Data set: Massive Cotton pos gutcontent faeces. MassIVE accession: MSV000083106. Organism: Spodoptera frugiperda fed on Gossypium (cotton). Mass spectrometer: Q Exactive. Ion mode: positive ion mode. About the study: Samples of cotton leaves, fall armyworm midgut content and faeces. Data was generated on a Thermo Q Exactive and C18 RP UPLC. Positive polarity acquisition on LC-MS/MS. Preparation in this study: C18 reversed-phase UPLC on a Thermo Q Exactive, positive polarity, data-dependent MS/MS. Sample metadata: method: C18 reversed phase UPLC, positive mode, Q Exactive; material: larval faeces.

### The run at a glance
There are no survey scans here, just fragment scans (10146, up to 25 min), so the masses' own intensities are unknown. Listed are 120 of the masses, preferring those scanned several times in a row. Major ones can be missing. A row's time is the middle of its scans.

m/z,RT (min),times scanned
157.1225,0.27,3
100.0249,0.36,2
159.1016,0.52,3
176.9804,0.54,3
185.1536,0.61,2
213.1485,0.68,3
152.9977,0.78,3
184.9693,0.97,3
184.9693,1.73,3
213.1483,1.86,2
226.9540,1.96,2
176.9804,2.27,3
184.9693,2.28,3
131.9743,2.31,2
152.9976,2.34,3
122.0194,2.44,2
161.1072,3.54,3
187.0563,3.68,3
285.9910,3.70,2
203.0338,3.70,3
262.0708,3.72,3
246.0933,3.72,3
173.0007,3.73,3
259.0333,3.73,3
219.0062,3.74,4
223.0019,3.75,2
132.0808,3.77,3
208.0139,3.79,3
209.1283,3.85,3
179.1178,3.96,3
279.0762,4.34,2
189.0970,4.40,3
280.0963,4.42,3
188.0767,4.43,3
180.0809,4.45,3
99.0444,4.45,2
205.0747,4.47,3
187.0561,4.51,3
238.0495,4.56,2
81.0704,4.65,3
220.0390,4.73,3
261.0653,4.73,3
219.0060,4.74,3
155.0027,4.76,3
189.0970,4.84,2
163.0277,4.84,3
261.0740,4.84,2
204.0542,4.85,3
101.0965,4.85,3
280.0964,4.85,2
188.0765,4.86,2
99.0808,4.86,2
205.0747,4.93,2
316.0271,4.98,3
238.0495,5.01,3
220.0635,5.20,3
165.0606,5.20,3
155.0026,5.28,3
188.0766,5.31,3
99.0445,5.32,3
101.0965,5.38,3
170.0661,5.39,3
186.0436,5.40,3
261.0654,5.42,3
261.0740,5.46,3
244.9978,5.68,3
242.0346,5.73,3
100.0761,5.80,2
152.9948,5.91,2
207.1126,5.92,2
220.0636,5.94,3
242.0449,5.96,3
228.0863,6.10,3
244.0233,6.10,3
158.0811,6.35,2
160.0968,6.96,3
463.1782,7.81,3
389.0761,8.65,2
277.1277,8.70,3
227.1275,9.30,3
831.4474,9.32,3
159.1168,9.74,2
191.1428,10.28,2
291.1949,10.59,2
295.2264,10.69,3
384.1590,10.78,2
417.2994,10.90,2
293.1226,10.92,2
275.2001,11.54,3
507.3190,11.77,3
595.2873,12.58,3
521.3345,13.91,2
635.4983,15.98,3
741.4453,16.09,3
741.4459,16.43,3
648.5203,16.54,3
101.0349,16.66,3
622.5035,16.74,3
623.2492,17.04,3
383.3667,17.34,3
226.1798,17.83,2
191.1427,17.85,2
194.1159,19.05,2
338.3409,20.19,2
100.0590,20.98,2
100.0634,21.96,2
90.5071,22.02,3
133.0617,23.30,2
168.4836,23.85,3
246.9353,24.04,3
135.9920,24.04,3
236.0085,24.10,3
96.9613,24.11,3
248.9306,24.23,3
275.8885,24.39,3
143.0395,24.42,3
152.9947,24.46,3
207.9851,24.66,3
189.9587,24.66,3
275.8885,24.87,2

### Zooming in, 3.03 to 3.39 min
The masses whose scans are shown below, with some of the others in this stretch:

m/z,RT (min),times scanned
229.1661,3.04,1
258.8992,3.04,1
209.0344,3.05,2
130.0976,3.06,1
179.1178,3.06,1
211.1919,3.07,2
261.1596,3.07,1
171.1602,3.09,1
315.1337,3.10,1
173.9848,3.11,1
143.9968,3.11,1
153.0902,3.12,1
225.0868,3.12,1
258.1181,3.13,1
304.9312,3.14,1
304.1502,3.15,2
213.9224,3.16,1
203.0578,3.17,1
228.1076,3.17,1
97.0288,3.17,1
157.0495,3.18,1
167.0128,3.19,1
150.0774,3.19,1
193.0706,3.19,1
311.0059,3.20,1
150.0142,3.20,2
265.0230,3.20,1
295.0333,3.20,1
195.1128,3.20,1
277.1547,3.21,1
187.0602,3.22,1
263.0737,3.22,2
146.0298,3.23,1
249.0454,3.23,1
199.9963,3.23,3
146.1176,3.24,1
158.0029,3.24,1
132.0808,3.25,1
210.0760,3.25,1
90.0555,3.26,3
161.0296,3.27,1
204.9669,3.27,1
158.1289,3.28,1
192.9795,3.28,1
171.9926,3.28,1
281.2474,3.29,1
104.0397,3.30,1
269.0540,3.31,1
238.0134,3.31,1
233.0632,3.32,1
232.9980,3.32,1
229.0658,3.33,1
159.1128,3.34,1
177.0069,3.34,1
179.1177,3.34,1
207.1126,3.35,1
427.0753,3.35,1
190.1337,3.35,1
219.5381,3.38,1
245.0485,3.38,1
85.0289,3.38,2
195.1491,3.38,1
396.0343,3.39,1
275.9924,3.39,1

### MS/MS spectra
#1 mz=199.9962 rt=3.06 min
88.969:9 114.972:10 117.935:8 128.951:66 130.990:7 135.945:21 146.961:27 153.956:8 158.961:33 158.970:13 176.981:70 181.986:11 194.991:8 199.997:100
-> Likely inorganic or metal-containing ion.

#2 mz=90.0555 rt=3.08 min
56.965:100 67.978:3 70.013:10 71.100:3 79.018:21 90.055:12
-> Ion formula probably C3H8NO2+. Much of the strong signal is not assigned to this ion.

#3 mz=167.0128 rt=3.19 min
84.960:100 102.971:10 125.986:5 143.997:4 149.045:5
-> Likely inorganic or metal-containing ion.

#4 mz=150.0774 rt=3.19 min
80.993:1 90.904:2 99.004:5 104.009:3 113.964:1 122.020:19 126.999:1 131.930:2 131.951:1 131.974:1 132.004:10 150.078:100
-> Ion formula probably C6H8N5+.

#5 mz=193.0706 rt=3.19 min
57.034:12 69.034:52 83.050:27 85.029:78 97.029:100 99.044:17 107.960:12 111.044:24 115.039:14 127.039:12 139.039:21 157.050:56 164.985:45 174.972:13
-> Likely formula C7H12O6 ([M+H]+, ion C7H13O6+).
Fragment ions:
57.034 C3H5O+
69.034 C4H5O+
83.050 C5H7O+
85.029 C4H5O2+
97.029 C5H5O2+
99.044 C5H7O2+ loss of C2H6O4
111.044 C6H7O2+
115.039 C5H7O3+ loss of C2H6O3
127.039 C6H7O3+
139.039 C7H7O3+ loss of 3 H2O
157.050 C7H9O4+ loss of 2 H2O

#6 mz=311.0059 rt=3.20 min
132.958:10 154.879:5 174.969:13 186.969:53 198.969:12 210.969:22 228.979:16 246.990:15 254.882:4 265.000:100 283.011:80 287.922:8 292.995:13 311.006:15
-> Mass differences fit H2O to 292.995, CO to 283.011, CH2O2 to 265.000, CH2O2 + H2O to 246.990.

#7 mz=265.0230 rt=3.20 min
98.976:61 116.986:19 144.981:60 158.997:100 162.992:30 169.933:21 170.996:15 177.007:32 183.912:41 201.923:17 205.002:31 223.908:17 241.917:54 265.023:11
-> Reads as calcium adduct ion (CaC7H13O8+).

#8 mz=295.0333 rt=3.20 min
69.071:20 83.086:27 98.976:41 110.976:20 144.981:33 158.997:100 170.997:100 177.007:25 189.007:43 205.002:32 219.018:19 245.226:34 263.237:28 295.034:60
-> By mass alone: 83.086 C6H11+, 69.071 C5H9+.

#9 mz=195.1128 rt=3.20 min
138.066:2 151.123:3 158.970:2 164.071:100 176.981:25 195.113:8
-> Likely formula C10H14N2O2 ([M+H]+, ion C10H15N2O2+).
Fragment ions:
164.071 C9H10NO2+ loss of CH5N
195.113 precursor

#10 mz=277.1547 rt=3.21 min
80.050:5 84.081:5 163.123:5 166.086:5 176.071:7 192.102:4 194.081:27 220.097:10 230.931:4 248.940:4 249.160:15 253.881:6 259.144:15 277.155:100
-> Ion formula probably C15H21N2O3+.
Fragment ions:
80.050 C5H6N+
84.081 C5H10N+
163.123 C10H15N2+
166.086 C9H12NO2+
176.071 C10H10NO2+
192.102 C11H14NO2+ loss of C4H7NO
194.081 C10H12NO3+ loss of C5H9N
220.097 C12H14NO3+ loss of C3H7N
249.160 C14H21N2O2+ loss of CO
259.144 C15H19N2O2+ loss of H2O
277.155 precursor

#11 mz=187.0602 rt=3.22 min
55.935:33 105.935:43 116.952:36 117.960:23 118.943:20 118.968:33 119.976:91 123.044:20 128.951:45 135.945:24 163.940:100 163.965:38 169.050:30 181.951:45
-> Ion formula probably C8H11O5+. Another ion of the same compound would help confirm this. Much of the strong signal is not assigned to this ion.

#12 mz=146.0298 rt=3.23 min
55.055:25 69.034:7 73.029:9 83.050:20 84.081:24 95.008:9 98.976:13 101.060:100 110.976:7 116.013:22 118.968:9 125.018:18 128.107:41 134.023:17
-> No annotation.

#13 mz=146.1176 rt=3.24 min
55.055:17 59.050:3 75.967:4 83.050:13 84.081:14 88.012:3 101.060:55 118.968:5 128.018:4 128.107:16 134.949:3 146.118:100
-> The ion is C7H16NO2+.
Fragment ions:
55.055 C4H7+ loss of C3H9NO2
59.050 C3H7O+ loss of C4H9NO
83.050 C5H7O+
84.081 C5H10N+ loss of C2H6O2
101.060 C5H9O2+ loss of C2H7N
128.107 C7H14NO+ loss of H2O
146.118 precursor

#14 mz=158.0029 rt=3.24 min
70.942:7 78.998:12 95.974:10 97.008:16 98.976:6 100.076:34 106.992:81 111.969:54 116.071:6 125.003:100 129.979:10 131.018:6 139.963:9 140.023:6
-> Unassigned.

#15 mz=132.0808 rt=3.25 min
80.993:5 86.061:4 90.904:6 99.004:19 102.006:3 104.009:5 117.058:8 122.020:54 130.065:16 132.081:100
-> The ion is C9H10N+.

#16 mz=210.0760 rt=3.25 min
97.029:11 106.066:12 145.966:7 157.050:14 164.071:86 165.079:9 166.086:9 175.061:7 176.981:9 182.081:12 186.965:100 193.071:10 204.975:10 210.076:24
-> Likely formula C10H11NO4 ([M+H]+, ion C10H12NO4+).
Fragment ions:
97.029 C5H5O2+
106.066 C7H8N+
157.050 C7H9O4+ loss of C3H3N
164.071 C9H10NO2+ loss of CH2O2
166.086 C9H12NO2+ loss of CO2
182.081 C9H12NO3+ loss of CO
210.076 precursor
Possible structures for C10H11NO4 [M+H]+ (probability):
2-[N-(carboxymethyl)anilino]acetic acid, O=C(O)CN(CC(=O)O)c1ccccc1 (14%)
not listed (86%)

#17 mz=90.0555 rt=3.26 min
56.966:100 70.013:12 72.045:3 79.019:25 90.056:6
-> Ion formula probably C3H8NO2+. Much of the strong signal is not assigned to this ion.

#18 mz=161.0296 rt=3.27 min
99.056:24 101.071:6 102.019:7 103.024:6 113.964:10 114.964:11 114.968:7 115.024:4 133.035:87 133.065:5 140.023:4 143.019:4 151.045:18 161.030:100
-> Mass differences fit CO to 133.035.

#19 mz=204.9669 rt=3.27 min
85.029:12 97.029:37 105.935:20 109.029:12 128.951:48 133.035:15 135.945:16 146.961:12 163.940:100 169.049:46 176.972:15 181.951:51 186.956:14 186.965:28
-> Likely inorganic or metal-containing ion.

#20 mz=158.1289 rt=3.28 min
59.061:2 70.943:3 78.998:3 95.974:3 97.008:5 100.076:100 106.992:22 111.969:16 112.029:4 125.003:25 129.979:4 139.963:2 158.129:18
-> Likely formula C7H15N3O ([M+H]+, ion C7H16N3O+).
Fragment ions:
100.076 C5H10NO+ loss of C2H6N2
158.129 precursor

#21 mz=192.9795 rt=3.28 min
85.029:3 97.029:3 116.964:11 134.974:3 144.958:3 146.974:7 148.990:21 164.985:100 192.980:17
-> Likely inorganic or metal-containing ion.

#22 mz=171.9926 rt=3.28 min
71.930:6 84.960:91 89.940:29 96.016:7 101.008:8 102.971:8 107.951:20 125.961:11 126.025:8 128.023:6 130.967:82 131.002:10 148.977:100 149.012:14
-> Likely inorganic or metal-containing ion.

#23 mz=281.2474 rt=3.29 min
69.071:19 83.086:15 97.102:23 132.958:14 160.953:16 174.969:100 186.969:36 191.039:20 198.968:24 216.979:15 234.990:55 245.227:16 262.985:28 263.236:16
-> Ion formula probably C18H33O2+. Much of the strong signal is not assigned to this ion.

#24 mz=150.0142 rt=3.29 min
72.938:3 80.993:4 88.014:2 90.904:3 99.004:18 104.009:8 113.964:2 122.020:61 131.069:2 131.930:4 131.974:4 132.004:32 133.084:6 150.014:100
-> Mass differences fit H2O to 132.004, CO to 122.020, CH2O2 to 104.009.

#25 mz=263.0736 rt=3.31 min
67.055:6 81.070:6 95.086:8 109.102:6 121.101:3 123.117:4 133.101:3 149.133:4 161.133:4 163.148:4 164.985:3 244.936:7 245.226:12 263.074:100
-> By mass alone: 133.101 C10H13+, 121.101 C9H13+, 109.102 C8H13+, 95.086 C7H11+, 81.070 C6H9+, 67.055 C5H7+.

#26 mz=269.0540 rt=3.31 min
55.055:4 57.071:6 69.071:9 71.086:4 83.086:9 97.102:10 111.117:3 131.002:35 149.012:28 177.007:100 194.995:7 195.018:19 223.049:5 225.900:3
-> Likely metal adduct ion.

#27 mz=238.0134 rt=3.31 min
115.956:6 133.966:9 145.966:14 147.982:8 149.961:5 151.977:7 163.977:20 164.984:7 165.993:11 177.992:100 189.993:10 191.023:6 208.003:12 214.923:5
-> Likely inorganic or metal-containing ion.

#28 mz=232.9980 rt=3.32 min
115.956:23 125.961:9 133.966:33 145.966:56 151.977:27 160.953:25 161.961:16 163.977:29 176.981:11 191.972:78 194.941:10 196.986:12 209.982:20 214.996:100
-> Likely inorganic or metal-containing ion.

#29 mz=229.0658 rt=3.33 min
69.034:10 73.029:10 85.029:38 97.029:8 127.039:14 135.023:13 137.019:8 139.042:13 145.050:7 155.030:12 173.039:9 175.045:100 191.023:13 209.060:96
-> Mass differences fit HF to 209.060. By mass alone: 127.039 C6H7O3+, 97.029 C5H5O2+, 85.029 C4H5O2+, 73.029 C3H5O2+, 69.034 C4H5O+.

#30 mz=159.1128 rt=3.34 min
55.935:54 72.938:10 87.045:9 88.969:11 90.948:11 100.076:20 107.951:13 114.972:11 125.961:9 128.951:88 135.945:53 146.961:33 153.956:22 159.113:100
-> The ion is C7H15N2O2+. A better scan would help confirm this. Much of the strong signal is not assigned to this ion.

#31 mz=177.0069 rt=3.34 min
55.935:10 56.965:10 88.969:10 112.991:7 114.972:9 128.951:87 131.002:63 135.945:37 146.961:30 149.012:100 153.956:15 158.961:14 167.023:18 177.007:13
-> Likely inorganic or metal-containing ion.

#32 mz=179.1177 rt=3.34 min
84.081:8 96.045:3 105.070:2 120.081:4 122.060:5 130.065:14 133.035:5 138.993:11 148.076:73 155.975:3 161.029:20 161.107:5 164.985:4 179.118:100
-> The ion is C10H15N2O+. Likely class: Pyridines and derivatives.
Fragment ions:
84.081 C5H10N+ loss of C5H5NO
96.045 C5H6NO+ loss of C5H9N
120.081 C8H10N+ loss of C2H5NO
122.060 C7H8NO+ loss of C3H7N
130.065 C9H8N+
148.076 C9H10NO+ loss of CH5N
161.107 C10H13N2+ loss of H2O
179.118 precursor

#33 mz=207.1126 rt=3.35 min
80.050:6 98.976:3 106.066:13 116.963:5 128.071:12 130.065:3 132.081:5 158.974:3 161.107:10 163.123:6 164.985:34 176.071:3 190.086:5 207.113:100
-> The ion is C11H15N2O2+. Likely class: Carboxylic acids and derivatives.
Fragment ions:
80.050 C5H6N+
106.066 C7H8N+
128.071 C6H10NO2+ loss of C5H5N
130.065 C9H8N+ loss of C2H7NO2
132.081 C9H10N+ loss of C2H5NO2
161.107 C10H13N2+ loss of CH2O2
163.123 C10H15N2+ loss of CO2
176.071 C10H10NO2+ loss of CH5N
190.086 C11H12NO2+ loss of NH3
207.113 precursor

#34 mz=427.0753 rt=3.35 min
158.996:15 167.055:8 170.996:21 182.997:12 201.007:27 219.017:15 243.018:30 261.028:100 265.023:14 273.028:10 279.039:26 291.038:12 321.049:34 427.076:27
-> Mass differences fit C6H10O5 to 265.023.

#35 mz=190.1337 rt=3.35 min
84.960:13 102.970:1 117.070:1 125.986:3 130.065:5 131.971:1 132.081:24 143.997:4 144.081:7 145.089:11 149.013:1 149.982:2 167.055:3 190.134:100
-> Likely formula C11H15N3 ([M+H]+, ion C11H16N3+).
Fragment ions:
117.070 C9H9+ loss of C2H7N3
130.065 C9H8N+ loss of C2H8N2
132.081 C9H10N+ loss of C2H6N2
144.081 C10H10N+ loss of CH6N2
145.089 C10H11N+•
190.134 precursor
Possible structures for C11H15N3 [M+H]+ (probability):
N'-[2-(1H-indol-3-yl)ethyl]methanediamine, NCNCCc1c[nH]c2ccccc12 (16%)
not listed (84%)

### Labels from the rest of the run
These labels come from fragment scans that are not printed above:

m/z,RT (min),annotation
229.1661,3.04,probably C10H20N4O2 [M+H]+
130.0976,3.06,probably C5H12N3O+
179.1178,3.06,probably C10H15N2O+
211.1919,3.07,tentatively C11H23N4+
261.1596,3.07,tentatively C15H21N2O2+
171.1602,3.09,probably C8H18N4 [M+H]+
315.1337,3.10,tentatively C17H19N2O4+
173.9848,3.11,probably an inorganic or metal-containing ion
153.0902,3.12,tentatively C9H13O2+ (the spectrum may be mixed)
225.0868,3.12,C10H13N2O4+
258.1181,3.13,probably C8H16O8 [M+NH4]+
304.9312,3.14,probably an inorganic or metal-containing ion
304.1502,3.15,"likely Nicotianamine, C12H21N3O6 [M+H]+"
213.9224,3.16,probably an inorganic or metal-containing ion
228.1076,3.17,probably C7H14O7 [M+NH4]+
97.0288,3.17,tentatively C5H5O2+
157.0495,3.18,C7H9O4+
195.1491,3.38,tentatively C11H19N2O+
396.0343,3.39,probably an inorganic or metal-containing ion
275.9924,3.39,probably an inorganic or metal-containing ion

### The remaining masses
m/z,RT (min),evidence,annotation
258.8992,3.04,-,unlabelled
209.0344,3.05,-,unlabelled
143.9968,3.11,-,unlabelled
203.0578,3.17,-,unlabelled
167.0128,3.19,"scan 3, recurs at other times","probably an inorganic or metal-containing ion (perhaps background, or a peak's tail)"
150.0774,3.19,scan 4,tentatively C6H8N5+
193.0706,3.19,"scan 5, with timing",probably [M+H-H2O]+ of the molecule that gives 228.1076 (C7H14O7)
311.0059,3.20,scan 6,unlabelled
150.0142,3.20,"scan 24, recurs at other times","unlabelled (perhaps background, or a peak's tail)"
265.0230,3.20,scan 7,probably a calcium adduct ion
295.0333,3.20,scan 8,unlabelled
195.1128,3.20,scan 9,probably C10H14N2O2 [M+H]+
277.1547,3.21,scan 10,tentatively C15H21N2O3+
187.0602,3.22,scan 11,tentatively C8H11O5+ (the spectrum may be mixed)
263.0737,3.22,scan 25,unlabelled
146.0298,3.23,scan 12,unlabelled
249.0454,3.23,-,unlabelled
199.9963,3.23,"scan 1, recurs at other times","probably an inorganic or metal-containing ion (perhaps background, or a peak's tail)"
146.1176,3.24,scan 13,C7H16NO2+
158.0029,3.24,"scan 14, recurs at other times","unlabelled (perhaps background, or a peak's tail)"
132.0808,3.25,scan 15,probably C9H10N+
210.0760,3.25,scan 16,probably C10H11NO4 [M+H]+
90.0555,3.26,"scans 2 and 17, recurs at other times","tentatively C3H8NO2+ (the spectrum may be mixed) (perhaps background, or a peak's tail)"
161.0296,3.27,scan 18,unlabelled
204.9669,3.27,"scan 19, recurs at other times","probably an inorganic or metal-containing ion (perhaps background, or a peak's tail)"
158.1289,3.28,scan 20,probably C7H15N3O [M+H]+
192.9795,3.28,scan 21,probably an inorganic or metal-containing ion
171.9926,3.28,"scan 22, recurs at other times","probably an inorganic or metal-containing ion (perhaps background, or a peak's tail)"
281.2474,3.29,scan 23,tentatively C18H33O2+ (the spectrum may be mixed)
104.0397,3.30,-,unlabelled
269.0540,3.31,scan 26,probably a metal adduct ion
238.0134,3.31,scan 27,probably an inorganic or metal-containing ion
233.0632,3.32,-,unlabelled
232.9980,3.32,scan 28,probably an inorganic or metal-containing ion
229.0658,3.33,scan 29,unlabelled
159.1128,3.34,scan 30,probably C7H15N2O2+ (the spectrum may be mixed)
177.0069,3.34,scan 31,probably an inorganic or metal-containing ion
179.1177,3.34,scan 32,C10H15N2O+
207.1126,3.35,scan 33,C11H15N2O2+
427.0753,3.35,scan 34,unlabelled
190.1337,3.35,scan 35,probably C11H15N3 [M+H]+
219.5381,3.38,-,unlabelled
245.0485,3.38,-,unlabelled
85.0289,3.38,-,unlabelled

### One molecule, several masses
- At 3.17 min, 2 masses probably come from one molecule, C7H14O7: 228.1076 [M+NH4]+ and 193.0706 [M+H-H2O]+.